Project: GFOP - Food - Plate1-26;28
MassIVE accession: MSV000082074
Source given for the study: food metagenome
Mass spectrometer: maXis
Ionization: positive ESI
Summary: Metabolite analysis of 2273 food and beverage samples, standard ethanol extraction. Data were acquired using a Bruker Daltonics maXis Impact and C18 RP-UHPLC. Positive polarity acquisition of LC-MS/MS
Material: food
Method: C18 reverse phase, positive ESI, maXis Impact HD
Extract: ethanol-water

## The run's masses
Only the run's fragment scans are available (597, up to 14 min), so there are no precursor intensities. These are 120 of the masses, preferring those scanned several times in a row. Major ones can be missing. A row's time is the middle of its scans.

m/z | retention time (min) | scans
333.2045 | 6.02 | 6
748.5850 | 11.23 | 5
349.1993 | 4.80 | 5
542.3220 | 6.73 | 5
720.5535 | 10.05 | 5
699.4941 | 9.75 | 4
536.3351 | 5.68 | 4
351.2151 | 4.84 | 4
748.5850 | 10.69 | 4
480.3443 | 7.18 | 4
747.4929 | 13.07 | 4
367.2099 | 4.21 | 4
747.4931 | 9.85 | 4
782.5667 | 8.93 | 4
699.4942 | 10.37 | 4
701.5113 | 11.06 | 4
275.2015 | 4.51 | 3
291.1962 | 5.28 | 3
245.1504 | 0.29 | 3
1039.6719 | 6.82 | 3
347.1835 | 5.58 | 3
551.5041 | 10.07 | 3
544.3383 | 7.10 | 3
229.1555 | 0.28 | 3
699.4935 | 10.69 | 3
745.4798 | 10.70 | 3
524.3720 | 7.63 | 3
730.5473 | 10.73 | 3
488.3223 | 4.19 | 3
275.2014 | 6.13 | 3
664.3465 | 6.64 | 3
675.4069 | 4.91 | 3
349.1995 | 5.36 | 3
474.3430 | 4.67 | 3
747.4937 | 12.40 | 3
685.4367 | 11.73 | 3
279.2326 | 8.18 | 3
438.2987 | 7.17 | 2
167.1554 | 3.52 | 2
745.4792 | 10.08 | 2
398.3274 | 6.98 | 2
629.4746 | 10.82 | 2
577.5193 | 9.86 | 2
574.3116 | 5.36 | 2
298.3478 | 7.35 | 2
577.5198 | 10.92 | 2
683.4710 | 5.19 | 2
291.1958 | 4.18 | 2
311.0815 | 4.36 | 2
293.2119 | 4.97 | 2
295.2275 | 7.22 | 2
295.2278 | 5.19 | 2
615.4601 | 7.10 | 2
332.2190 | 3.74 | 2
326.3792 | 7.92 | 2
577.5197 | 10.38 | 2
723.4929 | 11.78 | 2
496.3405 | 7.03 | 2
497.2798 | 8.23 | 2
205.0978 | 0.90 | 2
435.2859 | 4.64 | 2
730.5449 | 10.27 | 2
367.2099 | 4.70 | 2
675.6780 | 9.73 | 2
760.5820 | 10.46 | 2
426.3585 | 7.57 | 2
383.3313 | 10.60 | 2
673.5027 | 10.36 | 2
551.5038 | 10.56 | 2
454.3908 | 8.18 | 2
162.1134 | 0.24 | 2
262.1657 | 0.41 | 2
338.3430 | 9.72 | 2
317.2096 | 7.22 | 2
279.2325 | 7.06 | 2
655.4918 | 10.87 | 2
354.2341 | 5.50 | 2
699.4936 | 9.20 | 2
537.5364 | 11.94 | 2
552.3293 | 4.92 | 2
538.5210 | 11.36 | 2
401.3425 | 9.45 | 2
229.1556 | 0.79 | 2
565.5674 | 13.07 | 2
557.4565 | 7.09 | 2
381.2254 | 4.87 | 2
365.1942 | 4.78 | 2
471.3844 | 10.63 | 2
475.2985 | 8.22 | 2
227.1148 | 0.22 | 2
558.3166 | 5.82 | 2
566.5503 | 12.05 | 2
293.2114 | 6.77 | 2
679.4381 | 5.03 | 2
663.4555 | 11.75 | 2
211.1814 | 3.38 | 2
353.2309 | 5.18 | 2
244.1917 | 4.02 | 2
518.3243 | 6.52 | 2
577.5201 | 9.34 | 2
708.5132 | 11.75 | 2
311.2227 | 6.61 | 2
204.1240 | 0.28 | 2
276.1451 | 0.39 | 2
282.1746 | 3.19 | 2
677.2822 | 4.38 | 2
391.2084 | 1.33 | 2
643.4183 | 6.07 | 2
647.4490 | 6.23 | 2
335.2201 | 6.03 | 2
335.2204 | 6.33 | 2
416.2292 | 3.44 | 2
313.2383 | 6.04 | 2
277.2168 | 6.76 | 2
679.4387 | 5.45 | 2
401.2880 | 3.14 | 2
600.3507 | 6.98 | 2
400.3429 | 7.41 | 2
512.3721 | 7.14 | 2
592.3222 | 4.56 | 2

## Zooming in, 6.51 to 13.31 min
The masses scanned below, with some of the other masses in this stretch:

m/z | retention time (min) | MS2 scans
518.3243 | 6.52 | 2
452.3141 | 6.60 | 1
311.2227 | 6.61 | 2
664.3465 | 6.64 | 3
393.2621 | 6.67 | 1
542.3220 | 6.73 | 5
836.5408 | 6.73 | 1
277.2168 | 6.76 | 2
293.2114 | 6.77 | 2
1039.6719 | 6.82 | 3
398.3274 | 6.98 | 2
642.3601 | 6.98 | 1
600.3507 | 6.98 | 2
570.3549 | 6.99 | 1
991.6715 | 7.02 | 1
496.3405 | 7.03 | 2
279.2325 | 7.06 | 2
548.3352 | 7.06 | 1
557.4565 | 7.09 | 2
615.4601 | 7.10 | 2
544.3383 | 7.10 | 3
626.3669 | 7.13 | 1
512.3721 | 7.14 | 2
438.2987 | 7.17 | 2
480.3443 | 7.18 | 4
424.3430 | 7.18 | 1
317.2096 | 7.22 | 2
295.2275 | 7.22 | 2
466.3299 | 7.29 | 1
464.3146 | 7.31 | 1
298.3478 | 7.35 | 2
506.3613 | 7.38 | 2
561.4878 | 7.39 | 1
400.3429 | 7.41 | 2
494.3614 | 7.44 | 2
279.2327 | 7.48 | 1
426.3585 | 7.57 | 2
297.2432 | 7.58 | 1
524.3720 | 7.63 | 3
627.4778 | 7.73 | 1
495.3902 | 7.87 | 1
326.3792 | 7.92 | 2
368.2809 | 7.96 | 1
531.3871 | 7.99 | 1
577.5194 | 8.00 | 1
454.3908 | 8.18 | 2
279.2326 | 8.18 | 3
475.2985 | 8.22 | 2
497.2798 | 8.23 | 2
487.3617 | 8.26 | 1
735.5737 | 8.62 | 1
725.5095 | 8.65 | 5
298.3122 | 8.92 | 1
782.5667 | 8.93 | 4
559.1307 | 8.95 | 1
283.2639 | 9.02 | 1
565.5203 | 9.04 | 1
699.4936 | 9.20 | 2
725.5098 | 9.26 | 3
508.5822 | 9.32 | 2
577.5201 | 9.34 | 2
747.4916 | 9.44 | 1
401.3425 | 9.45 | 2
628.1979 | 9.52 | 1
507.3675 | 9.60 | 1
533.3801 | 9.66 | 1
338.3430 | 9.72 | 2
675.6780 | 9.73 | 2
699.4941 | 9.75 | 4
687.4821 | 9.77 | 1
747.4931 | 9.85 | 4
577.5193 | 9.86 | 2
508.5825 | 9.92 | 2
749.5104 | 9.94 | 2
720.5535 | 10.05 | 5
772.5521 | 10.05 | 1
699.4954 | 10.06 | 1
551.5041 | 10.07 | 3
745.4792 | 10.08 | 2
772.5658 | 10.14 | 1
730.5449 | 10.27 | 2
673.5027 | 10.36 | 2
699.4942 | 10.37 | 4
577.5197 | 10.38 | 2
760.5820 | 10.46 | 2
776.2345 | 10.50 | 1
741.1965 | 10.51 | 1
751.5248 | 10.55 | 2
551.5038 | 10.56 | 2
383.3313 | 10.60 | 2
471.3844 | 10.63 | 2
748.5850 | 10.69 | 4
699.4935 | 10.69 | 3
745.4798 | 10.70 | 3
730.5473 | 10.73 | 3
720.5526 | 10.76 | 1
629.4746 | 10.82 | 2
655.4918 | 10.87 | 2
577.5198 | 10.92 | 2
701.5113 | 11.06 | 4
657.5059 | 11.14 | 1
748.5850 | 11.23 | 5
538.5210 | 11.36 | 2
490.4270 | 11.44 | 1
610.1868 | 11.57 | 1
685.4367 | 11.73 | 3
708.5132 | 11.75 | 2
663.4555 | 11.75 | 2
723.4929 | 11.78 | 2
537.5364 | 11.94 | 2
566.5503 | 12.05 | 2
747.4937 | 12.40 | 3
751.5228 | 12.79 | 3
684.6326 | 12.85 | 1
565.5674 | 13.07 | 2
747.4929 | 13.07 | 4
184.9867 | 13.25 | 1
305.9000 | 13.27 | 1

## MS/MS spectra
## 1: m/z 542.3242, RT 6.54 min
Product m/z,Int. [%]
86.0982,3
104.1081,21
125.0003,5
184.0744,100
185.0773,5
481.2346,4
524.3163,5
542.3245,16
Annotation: Fragments are those of a lysophosphatidylcholine. Mass fits LPC 20:5, C28H48NO7P, as [M+H]+.
Peak assignments: 104.1081 = C5H14NO+; 125.0003 = C2H6O4P+; 184.0744 = C5H15NO4P+; 524.3163 = C28H47NO6P+ (loss of H2O); 542.3245 = precursor

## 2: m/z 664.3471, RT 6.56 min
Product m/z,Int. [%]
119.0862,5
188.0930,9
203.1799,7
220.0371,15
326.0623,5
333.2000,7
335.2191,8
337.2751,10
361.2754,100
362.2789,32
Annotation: Ion formula C31H55NO12P+; adduct and structure open.
Peak assignments: 119.0862 = C9H11+; 188.0930 = C8H14NO4+; 203.1799 = C15H23+; 220.0371 = C11H8O5+•; 337.2751 = C21H37O3+; 361.2754 = C23H37O3+

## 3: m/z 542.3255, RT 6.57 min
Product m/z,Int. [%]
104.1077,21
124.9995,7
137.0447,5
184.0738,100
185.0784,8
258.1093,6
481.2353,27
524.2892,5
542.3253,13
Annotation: Level 3: LPC 20:5 | C28H48NO7P | [M+H]+. The chain is known only by its carbons and double bonds.
Peak assignments: 104.1077 = C5H14NO+; 184.0738 = C5H15NO4P+; 542.3253 = precursor

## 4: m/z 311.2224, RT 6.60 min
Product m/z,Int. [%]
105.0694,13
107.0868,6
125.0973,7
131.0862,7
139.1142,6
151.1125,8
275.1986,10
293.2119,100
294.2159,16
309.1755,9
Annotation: Ion formula C18H31O4+; adduct and structure open.
Peak assignments: 107.0868 = C8H11+; 125.0973 = C8H13O+; 131.0862 = C10H11+; 151.1125 = C10H15O+; 293.2119 = C18H29O3+ (loss of H2O)

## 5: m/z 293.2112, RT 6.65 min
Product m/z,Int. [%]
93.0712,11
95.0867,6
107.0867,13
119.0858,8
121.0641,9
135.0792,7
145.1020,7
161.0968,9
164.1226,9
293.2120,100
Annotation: Ion formula C18H29O3+; adduct and structure open.
Peak assignments: 93.0712 = C7H9+; 95.0867 = C7H11+; 107.0867 = C8H11+; 119.0858 = C9H11+; 145.1020 = C11H13+; 161.0968 = C11H13O+; 293.2120 = precursor
Candidates for C18H28O3 [M+H]+, with the chance of each: CC12CCC3C(CCC4COC(=O)CC43C)C1CCC2O (13%); CC12CCC(O)CC1CCC1C2C(=O)C2(C)C(O)CCC12 (3%); 8-[3-oxo-2-[(E)-pent-2-enyl]cyclopenten-1-yl]octanoic acid, CCC=CCC1=C(CCCCCCCC(=O)O)CCC1=O (3%); not listed (81%)

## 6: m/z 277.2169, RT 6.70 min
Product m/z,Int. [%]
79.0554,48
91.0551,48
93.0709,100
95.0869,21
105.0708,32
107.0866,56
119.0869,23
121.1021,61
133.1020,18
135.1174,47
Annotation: Ion formula C18H29O2+; adduct and structure open. Likely class: Fatty Acyls.
Peak assignments: 79.0554 = C6H7+; 91.0551 = C7H7+; 93.0709 = C7H9+; 95.0869 = C7H11+; 105.0708 = C8H9+; 107.0866 = C8H11+; 119.0869 = C9H11+; 121.1021 = C9H13+; 133.1020 = C10H13+; 135.1174 = C10H15+

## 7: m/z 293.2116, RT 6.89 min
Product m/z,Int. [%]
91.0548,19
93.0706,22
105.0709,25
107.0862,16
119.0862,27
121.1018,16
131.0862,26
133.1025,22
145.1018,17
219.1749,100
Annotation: Ion formula C18H29O3+; adduct and structure open.
Peak assignments: 91.0548 = C7H7+; 93.0706 = C7H9+; 105.0709 = C8H9+; 107.0862 = C8H11+; 119.0862 = C9H11+; 121.1018 = C9H13+; 131.0862 = C10H11+; 133.1025 = C10H13+; 145.1018 = C11H13+; 219.1749 = C15H23O+ (loss of C3H6O2)

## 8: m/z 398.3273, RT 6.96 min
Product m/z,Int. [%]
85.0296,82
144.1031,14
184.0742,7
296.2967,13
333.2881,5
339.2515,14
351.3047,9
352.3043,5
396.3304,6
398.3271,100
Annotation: Ion formula C23H44NO4+; adduct and structure open. Likely class: Fatty Acyls.
Peak assignments: 85.0296 = C4H5O2+; 144.1031 = C7H14NO2+; 296.2967 = C19H38NO+; 398.3271 = precursor

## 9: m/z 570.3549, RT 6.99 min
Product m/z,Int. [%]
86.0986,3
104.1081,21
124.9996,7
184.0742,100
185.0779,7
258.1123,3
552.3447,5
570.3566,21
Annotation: lysophosphatidylcholine; LPC 22:5; C30H52NO7P; [M+H]+.
Peak assignments: 104.1081 = C5H14NO+; 124.9996 = C2H6O4P+; 184.0742 = C5H15NO4P+; 570.3566 = precursor

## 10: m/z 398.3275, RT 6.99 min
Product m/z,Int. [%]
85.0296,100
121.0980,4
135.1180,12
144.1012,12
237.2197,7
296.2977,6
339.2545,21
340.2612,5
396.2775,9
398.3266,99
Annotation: C23H44NO4+; most likely C23H44NO4 as [M]+. No structure assigned. Likely class: Fatty Acyls.
Peak assignments: 85.0296 = C4H5O2+; 135.1180 = C10H15+; 296.2977 = C19H38NO+; 339.2545 = C20H35O4+ (loss of C3H9N); 398.3266 = precursor

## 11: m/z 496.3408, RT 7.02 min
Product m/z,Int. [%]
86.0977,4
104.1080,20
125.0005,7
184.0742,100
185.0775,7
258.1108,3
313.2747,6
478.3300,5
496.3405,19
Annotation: Fragments are those of a lysophosphatidylcholine. Mass fits LPC 16:0, C24H50NO7P, as [M+H]+. Branching and the place of the chain on the backbone are not determined.
Peak assignments: 86.0977 = C5H12N+; 104.1080 = C5H14NO+; 125.0005 = C2H6O4P+; 184.0742 = C5H15NO4P+; 313.2747 = C19H37O3+; 478.3300 = C24H49NO6P+ (loss of H2O); 496.3405 = precursor

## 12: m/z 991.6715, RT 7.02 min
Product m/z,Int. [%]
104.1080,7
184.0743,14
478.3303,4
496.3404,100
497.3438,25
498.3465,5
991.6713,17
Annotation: Appears at about the same time as scan 11, and the two masses fit one molecule, C24H50NO7P, as [M+H]+ there and [2M+H]+ here. That would make the ion C48H101N2O14P2+.
Peak assignments: 104.1080 = C5H14NO+; 184.0743 = C5H15NO4P+; 478.3303 = C24H49NO6P+; 991.6713 = precursor

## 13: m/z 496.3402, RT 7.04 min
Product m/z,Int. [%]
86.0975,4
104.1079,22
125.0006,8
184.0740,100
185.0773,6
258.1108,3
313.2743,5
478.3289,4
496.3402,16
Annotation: [M+H]+ of LPC 16:0, C24H50NO7P (rule-based lipid annotation). Branching and the place of the chain on the backbone are not determined.
Peak assignments: 86.0975 = C5H12N+; 104.1079 = C5H14NO+; 125.0006 = C2H6O4P+; 184.0740 = C5H15NO4P+; 313.2743 = C19H37O3+; 496.3402 = precursor

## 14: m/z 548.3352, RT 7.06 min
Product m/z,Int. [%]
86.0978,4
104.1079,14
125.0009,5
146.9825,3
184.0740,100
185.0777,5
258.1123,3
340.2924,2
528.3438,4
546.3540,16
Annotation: Ion formula C27H51NO8P+; adduct and structure open.
Peak assignments: 104.1079 = C5H14NO+; 125.0009 = C2H6O4P+; 184.0740 = C5H15NO4P+

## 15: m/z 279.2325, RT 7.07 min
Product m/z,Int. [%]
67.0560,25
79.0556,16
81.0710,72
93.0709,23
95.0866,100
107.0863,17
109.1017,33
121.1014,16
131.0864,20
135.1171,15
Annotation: Ion formula C18H31O2+; adduct and structure open. Likely class: Fatty Acyls.
Peak assignments: 79.0556 = C6H7+; 81.0710 = C6H9+; 93.0709 = C7H9+; 95.0866 = C7H11+; 107.0863 = C8H11+; 109.1017 = C8H13+; 121.1014 = C9H13+; 131.0864 = C10H11+; 135.1171 = C10H15+

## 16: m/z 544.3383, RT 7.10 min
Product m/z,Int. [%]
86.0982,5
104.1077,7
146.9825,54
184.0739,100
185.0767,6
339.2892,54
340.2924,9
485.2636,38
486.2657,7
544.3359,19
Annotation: Ion formula C26H52NNaO7P+; adduct and structure open.
Peak assignments: 104.1077 = C5H14NO+; 146.9825 = C2H5NaO4P+; 339.2892 = C19H40NaO3+; 544.3359 = precursor

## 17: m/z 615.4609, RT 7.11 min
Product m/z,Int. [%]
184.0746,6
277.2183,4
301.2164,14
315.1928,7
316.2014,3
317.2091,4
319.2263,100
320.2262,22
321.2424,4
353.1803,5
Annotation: Ion formula C36H64NaO6+; adduct and structure open.
Peak assignments: 301.2164 = C18H30NaO2+; 317.2091 = C18H30NaO3+; 319.2263 = C18H32NaO3+; 321.2424 = C18H34NaO3+

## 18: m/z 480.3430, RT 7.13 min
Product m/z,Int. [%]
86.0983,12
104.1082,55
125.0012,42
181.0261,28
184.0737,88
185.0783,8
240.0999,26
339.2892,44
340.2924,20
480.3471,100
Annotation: C24H51NO6P+; most likely C24H50NO6P as [M+H]+. No structure assigned. Likely class: Glycerophospholipids.
Peak assignments: 104.1082 = C5H14NO+; 125.0012 = C2H6O4P+; 181.0261 = C5H10O5P+; 184.0737 = C5H15NO4P+; 240.0999 = C8H19NO5P+; 480.3471 = precursor

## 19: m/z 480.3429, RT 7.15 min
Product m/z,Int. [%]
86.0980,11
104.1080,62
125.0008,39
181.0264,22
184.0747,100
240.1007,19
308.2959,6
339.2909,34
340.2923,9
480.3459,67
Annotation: C24H51NO6P+; most likely C24H50NO6P as [M+H]+. No structure assigned.
Peak assignments: 104.1080 = C5H14NO+; 125.0008 = C2H6O4P+; 181.0264 = C5H10O5P+; 184.0747 = C5H15NO4P+; 240.1007 = C8H19NO5P+; 308.2959 = C20H38NO+; 339.2909 = C21H39O3+; 480.3459 = precursor

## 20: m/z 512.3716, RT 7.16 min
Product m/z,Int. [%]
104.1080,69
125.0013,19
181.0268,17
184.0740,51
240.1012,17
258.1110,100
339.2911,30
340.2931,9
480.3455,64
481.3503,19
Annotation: C25H55NO7P+; most likely C25H54NO7P as [M+H]+. No structure assigned. Likely class: Glycerophospholipids.
Peak assignments: 104.1080 = C5H14NO+; 125.0013 = C2H6O4P+; 181.0268 = C5H10O5P+; 184.0740 = C5H15NO4P+; 240.1012 = C8H19NO5P+; 258.1110 = C8H21NO6P+; 480.3455 = C24H51NO6P+ (loss of CH4O)
Candidates for C25H54NO7P [M+H]+, with the chance of each: 1-O-(2-methoxyhexadecyl)-glycerol-3-phosphocholine, CCCCCCCCCCCCCCC(COCC(O)COP(=O)([O-])OCC[N+](C)(C)C)OC (23%); CCCCCCCCCCCCCCCC(OC)OCC(O)COP(=O)([O-])OCC[N+](C)(C)C (in silico) (13%); not listed (64%)

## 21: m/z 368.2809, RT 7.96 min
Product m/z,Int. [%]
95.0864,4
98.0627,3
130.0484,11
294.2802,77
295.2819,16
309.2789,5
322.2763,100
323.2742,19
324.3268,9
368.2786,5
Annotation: Tentative composition C21H38NO4+. This ion alone may not settle the call.
Peak assignments: 294.2802 = C19H36NO+ (loss of C2H2O3); 322.2763 = C20H36NO2+ (loss of CH2O2); 368.2786 = precursor

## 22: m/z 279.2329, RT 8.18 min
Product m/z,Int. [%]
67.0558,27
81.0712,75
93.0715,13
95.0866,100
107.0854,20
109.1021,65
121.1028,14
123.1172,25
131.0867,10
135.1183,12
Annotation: Likely the lipid FA 18:3 (C18H30O2, [M+H]+).
Peak assignments: 81.0712 = C6H9+; 95.0866 = C7H11+; 107.0854 = C8H11+; 109.1021 = C8H13+; 121.1028 = C9H13+; 123.1172 = C9H15+; 131.0867 = C10H11+; 135.1183 = C10H15+

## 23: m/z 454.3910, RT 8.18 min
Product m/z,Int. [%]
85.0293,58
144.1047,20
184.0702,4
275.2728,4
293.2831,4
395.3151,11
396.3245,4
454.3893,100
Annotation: Ion formula C27H52NO4+; adduct and structure open. Likely class: Fatty Acyls. A better scan would help confirm this.
Peak assignments: 85.0293 = C4H5O2+; 454.3893 = precursor

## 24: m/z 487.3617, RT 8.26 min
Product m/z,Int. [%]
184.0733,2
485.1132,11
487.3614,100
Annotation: Tentative composition C25H52NaO7+. This ion alone may not settle the call.

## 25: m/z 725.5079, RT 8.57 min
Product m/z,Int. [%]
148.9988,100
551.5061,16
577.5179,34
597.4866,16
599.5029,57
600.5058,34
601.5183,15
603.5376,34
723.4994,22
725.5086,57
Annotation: Formula candidates: C39H75NaO8P+, score 0.15. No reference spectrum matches.

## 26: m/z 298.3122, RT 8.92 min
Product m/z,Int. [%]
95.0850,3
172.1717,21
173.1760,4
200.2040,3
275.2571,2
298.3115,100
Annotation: Ion formula C19H40NO+; adduct and structure open. A better scan would help confirm this.

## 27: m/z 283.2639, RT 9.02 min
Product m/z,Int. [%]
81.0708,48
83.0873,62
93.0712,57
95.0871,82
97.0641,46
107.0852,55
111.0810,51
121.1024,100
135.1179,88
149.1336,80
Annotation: Ion formula C18H35O2+; adduct and structure open. A better scan would help confirm this.
Peak assignments: 81.0708 = C6H9+; 93.0712 = C7H9+; 107.0852 = C8H11+; 111.0810 = C7H11O+; 121.1024 = C9H13+; 135.1179 = C10H15+; 149.1336 = C11H17+

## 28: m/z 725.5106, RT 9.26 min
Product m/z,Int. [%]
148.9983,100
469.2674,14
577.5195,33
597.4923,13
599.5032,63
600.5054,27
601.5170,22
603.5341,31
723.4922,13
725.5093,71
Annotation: C39H75NaO8P+; most likely C39H75O8P as [M+Na]+. No structure assigned. Likely class: Glycerophospholipids.
Peak assignments: 148.9983 = C2H7NaO4P+; 577.5195 = C35H70NaO4+; 599.5032 = C37H68NaO4+; 603.5341 = C37H72NaO4+; 725.5093 = precursor

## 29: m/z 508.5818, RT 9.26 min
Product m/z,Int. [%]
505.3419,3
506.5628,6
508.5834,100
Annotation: Tentative composition C35H74N+. A better scan would help confirm this.

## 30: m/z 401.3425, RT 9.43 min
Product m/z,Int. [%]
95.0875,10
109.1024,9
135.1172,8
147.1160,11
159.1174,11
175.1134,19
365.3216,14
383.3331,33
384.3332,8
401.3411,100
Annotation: Neutral losses: H2O to 383.3331, 2 H2O to 365.3216. Formula candidates: C27H45O2+, score 0.94. Under C27H45O2+: fragments: 383.3331 C27H43O+, 365.3216 C27H41+, 175.1134 C12H15O+, 159.1174 C12H15+, 135.1172 C10H15+, 109.1024 C8H13+. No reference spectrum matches.

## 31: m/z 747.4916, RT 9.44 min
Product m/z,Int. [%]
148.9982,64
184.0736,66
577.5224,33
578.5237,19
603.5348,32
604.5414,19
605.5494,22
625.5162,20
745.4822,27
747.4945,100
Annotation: Formula: undetermined. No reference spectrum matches.

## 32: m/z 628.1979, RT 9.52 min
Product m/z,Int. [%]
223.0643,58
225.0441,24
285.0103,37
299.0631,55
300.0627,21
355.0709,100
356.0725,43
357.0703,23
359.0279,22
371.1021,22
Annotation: Likely siloxane background ion.

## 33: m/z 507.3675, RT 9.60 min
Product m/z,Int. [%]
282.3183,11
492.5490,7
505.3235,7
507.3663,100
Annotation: Ion formula C28H52NaO6+; adduct and structure open. A better scan would help confirm this.

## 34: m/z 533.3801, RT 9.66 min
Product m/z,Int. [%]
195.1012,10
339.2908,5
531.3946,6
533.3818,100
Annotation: C30H54NaO6+; most likely C30H54O6 as [M+Na]+. No structure assigned. Likely class: Glycerolipids. A better scan would help confirm this.
Peak assignments: 195.1012 = C9H16NaO3+; 339.2908 = C21H39O3+; 533.3818 = precursor

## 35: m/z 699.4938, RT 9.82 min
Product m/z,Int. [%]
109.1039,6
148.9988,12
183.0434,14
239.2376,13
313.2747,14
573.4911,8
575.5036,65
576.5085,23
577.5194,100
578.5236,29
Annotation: Tentative composition C39H72O8P+. This ion alone may not settle the call.

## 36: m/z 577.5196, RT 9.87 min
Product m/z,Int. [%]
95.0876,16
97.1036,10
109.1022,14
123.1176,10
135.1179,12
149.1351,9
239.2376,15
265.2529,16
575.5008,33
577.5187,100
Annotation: Low-mass fragments fit 135.1179 C10H15+, 123.1176 C9H15+, 109.1022 C8H13+. Formula: undetermined. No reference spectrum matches.

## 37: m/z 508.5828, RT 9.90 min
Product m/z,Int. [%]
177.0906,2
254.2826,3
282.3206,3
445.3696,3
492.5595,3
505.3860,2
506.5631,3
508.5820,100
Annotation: Ion formula C35H74N+; adduct and structure open. A better scan would help confirm this.

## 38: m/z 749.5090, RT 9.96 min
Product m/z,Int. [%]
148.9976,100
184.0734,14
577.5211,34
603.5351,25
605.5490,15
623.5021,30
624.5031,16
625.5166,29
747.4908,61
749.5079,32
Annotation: C41H75NaO8P+; most likely C41H75O8P as [M+Na]+. No structure assigned.
Peak assignments: 148.9976 = C2H7NaO4P+; 603.5351 = C37H72NaO4+; 749.5079 = precursor

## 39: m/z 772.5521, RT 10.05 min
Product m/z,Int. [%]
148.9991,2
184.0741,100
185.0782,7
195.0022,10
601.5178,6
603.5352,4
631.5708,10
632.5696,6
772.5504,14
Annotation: Likely the lipid PC 34:3;O (C42H78NO9P, [M+H]+). A better scan would help confirm this.
Peak assignments: 184.0741 = C5H15NO4P+; 631.5708 = C41H75O4+; 772.5504 = precursor

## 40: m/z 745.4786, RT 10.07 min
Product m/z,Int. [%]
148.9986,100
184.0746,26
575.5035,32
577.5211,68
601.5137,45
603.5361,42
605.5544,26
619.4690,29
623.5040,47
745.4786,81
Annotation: C41H71NaO8P+; most likely C41H71O8P as [M+Na]+. No structure assigned. Likely class: Glycerophospholipids. A better scan would help confirm this.
Peak assignments: 148.9986 = C2H7NaO4P+; 575.5035 = C35H68NaO4+; 603.5361 = C39H71O4+; 623.5040 = C39H68NaO4+; 745.4786 = precursor

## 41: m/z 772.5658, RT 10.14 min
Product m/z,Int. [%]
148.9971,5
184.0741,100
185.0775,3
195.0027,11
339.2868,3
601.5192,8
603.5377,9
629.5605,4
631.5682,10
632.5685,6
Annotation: Tentative composition C46H79NO6P+. Likely class: Glycerophospholipids.
Peak assignments: 184.0741 = C5H15NO4P+

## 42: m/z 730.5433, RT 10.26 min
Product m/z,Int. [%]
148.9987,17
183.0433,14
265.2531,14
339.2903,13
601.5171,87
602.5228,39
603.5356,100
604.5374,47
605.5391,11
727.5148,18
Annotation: Tentative composition C40H77NO8P+. A better scan would help confirm this.
Peak assignments: 183.0433 = C5H12O5P+; 265.2531 = C18H33O+; 339.2903 = C21H39O3+; 603.5356 = C39H71O4+

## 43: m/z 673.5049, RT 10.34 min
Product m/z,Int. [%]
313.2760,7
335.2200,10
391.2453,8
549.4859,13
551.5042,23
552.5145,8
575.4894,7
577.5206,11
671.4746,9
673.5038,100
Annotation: Tentative composition C39H70NaO7+. A better scan would help confirm this.

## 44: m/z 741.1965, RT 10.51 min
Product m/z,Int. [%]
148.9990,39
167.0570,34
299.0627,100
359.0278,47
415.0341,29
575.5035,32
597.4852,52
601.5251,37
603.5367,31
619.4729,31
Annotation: Likely siloxane background ion. A better scan would help confirm this.

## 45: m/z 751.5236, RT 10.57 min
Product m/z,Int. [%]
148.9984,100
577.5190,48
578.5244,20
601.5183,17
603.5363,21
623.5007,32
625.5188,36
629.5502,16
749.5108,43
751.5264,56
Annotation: C41H77NaO8P+; most likely C41H77O8P as [M+Na]+. No structure assigned.
Peak assignments: 148.9984 = C2H7NaO4P+; 577.5190 = C35H70NaO4+; 601.5183 = C37H70NaO4+; 629.5502 = C39H74NaO4+; 751.5264 = precursor

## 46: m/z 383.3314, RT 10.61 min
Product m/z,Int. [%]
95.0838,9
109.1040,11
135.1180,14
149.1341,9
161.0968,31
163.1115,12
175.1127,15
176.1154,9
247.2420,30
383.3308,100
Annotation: Low-mass fragments fit 149.1341 C11H17+, 135.1180 C10H15+. Formula: undetermined. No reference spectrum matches.

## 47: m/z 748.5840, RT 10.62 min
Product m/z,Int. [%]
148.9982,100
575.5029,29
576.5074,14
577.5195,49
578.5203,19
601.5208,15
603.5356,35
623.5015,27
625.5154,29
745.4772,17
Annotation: Tentative composition C41H83NO8P+. This ion alone may not settle the call.

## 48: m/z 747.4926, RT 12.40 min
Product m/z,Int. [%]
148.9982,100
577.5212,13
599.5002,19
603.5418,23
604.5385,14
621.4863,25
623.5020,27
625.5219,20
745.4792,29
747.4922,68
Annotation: Formula: undetermined. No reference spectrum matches. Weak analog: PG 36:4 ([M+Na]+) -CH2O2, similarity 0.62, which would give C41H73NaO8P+.

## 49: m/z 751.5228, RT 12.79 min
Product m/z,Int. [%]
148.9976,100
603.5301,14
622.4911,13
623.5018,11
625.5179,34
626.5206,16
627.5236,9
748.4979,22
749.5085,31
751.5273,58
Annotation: C41H77NaO8P+; most likely C41H77O8P as [M+Na]+. No structure assigned. Likely class: Glycerophospholipids.
Peak assignments: 148.9976 = C2H7NaO4P+; 751.5273 = precursor

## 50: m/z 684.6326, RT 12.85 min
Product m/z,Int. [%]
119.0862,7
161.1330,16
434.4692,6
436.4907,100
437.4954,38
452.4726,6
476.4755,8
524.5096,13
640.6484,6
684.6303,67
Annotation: A weak lead: Cer 42:1;O4, C42H83NO5, [M+H]+. The selected precursor is its M+2 isotope peak.

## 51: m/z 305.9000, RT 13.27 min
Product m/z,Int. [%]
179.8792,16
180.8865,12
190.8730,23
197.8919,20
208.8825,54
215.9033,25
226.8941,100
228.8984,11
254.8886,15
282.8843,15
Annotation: Likely inorganic or metal-containing ion.

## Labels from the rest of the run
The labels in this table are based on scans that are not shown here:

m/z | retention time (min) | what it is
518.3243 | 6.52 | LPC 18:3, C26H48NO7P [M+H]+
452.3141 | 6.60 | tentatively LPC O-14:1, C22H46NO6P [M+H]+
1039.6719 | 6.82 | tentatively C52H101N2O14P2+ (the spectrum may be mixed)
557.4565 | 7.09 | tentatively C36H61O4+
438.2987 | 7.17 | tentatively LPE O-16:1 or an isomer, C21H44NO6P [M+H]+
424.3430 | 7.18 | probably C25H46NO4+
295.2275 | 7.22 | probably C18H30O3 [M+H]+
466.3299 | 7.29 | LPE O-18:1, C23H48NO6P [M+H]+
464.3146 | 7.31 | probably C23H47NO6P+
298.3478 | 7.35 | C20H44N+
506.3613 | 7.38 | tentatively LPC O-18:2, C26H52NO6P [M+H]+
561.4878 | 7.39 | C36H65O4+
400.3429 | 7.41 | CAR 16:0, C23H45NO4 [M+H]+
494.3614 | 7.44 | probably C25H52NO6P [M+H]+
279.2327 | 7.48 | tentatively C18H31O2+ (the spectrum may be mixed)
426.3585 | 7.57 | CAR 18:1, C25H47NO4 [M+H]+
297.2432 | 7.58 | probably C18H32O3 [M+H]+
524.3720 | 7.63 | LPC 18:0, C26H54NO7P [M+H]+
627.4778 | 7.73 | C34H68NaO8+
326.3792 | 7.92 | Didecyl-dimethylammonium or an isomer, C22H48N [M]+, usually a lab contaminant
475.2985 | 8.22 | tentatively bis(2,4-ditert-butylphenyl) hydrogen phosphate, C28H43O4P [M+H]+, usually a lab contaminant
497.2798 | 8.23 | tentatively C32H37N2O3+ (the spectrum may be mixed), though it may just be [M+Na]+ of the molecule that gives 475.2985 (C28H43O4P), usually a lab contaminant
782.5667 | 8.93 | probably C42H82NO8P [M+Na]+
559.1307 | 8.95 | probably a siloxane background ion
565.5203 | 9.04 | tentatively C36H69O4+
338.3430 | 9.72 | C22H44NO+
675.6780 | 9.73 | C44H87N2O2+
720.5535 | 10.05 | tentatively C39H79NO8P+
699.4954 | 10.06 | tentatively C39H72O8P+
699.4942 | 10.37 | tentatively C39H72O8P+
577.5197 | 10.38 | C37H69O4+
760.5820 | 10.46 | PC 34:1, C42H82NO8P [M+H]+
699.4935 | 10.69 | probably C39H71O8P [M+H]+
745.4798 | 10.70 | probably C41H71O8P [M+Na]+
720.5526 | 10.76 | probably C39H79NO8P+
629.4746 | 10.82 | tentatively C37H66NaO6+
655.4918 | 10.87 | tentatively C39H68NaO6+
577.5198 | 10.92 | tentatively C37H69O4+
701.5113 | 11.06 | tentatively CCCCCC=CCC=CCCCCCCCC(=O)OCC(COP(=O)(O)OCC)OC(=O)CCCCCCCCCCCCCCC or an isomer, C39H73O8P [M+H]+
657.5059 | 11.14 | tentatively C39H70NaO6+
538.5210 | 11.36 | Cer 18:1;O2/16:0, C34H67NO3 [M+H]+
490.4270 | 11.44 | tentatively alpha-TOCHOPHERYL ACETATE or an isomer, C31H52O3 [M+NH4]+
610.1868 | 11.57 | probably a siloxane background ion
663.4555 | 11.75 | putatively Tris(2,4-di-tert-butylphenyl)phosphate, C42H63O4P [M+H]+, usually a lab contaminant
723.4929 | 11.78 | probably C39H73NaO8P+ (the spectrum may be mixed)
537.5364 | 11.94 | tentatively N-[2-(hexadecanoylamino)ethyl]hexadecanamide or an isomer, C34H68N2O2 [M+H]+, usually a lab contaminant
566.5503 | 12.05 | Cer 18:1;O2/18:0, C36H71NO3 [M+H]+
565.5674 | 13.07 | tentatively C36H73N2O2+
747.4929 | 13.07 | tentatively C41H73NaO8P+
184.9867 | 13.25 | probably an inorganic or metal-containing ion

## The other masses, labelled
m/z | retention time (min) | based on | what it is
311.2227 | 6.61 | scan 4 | C18H31O4+
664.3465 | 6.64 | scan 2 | C31H55NO12P+
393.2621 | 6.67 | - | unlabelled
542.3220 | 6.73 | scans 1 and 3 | LPC 20:5, C28H48NO7P [M+H]+
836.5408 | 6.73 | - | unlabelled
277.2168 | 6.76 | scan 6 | C18H29O2+
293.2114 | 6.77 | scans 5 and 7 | C18H29O3+
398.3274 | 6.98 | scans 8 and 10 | probably C23H44NO4 [M]+
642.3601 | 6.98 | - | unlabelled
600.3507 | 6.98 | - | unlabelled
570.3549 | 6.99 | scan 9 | LPC 22:5, C30H52NO7P [M+H]+
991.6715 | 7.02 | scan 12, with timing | probably [2M+H]+ of the molecule that gives 496.3405 (LPC 16:0)
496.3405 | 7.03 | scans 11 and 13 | LPC 16:0, C24H50NO7P [M+H]+
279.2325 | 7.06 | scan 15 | C18H31O2+
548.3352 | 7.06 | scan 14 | C27H51NO8P+
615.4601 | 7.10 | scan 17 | C36H64NaO6+
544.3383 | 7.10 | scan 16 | C26H52NNaO7P+
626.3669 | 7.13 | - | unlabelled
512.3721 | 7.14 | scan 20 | probably C25H54NO7P [M+H]+
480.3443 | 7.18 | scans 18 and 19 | probably C24H50NO6P [M+H]+
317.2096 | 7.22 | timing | probably [M+Na]+ of the molecule that gives 295.2275 (C18H30O3)
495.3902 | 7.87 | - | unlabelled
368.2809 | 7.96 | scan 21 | tentatively C21H38NO4+
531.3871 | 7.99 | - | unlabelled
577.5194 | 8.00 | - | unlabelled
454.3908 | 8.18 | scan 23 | probably C27H52NO4+
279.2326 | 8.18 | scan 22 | likely FA 18:3, C18H30O2 [M+H]+
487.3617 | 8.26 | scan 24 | tentatively C25H52NaO7+
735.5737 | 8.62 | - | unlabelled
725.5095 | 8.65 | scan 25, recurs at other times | unlabelled (perhaps background, or a peak's tail)
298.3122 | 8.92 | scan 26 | probably C19H40NO+
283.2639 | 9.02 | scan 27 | probably C18H35O2+
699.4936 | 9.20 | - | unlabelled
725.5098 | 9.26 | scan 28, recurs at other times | probably C39H75O8P [M+Na]+ (perhaps background, or a peak's tail)
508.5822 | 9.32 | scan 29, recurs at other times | tentatively C35H74N+ (perhaps background, or a peak's tail)
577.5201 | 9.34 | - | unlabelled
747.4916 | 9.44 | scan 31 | unlabelled
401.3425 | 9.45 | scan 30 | unlabelled
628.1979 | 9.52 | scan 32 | probably a siloxane background ion
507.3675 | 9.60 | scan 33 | probably C28H52NaO6+
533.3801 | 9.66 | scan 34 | probably C30H54O6 [M+Na]+
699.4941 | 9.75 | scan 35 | tentatively C39H72O8P+
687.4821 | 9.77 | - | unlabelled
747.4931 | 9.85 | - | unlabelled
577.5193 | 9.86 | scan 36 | unlabelled
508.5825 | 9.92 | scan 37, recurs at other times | probably C35H74N+ (perhaps background, or a peak's tail)
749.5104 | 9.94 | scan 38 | probably C41H75O8P [M+Na]+
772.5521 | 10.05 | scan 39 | likely PC 34:3;O, C42H78NO9P [M+H]+
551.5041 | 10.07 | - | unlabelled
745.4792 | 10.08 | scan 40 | probably C41H71O8P [M+Na]+
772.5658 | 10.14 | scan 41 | tentatively C46H79NO6P+
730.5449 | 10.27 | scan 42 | tentatively C40H77NO8P+
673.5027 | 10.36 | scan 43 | tentatively C39H70NaO7+
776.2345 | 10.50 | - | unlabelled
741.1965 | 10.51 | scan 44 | probably a siloxane background ion
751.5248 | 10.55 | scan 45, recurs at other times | probably C41H77O8P [M+Na]+ (perhaps background, or a peak's tail)
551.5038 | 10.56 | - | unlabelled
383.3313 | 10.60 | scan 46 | unlabelled
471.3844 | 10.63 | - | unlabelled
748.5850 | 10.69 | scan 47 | tentatively C41H83NO8P+
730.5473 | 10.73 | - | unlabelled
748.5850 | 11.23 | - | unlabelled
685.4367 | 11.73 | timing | probably [M+Na]+ of the molecule that gives 663.4555 (putatively Tris(2,4-di-tert-butylphenyl)phosphate), usually a lab contaminant
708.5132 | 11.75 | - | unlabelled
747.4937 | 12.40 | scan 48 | unlabelled
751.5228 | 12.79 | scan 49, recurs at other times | probably C41H77O8P [M+Na]+ (perhaps background, or a peak's tail)
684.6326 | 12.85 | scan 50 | perhaps an isotope peak of C42H84NO5+
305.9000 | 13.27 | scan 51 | probably an inorganic or metal-containing ion

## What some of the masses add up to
- At 7.03 min, 2 masses probably come from one molecule, LPC 16:0 (C24H50NO7P): 496.3405 [M+H]+ and 991.6715 [2M+H]+.
- At 7.22 min, 2 masses probably come from one molecule, C18H30O3: 295.2275 [M+H]+ and 317.2096 [M+Na]+.
- At 11.75 min, 2 masses probably come from one molecule, putatively Tris(2,4-di-tert-butylphenyl)phosphate (C42H63O4P), usually a lab contaminant: 663.4555 [M+H]+ and 685.4367 [M+Na]+.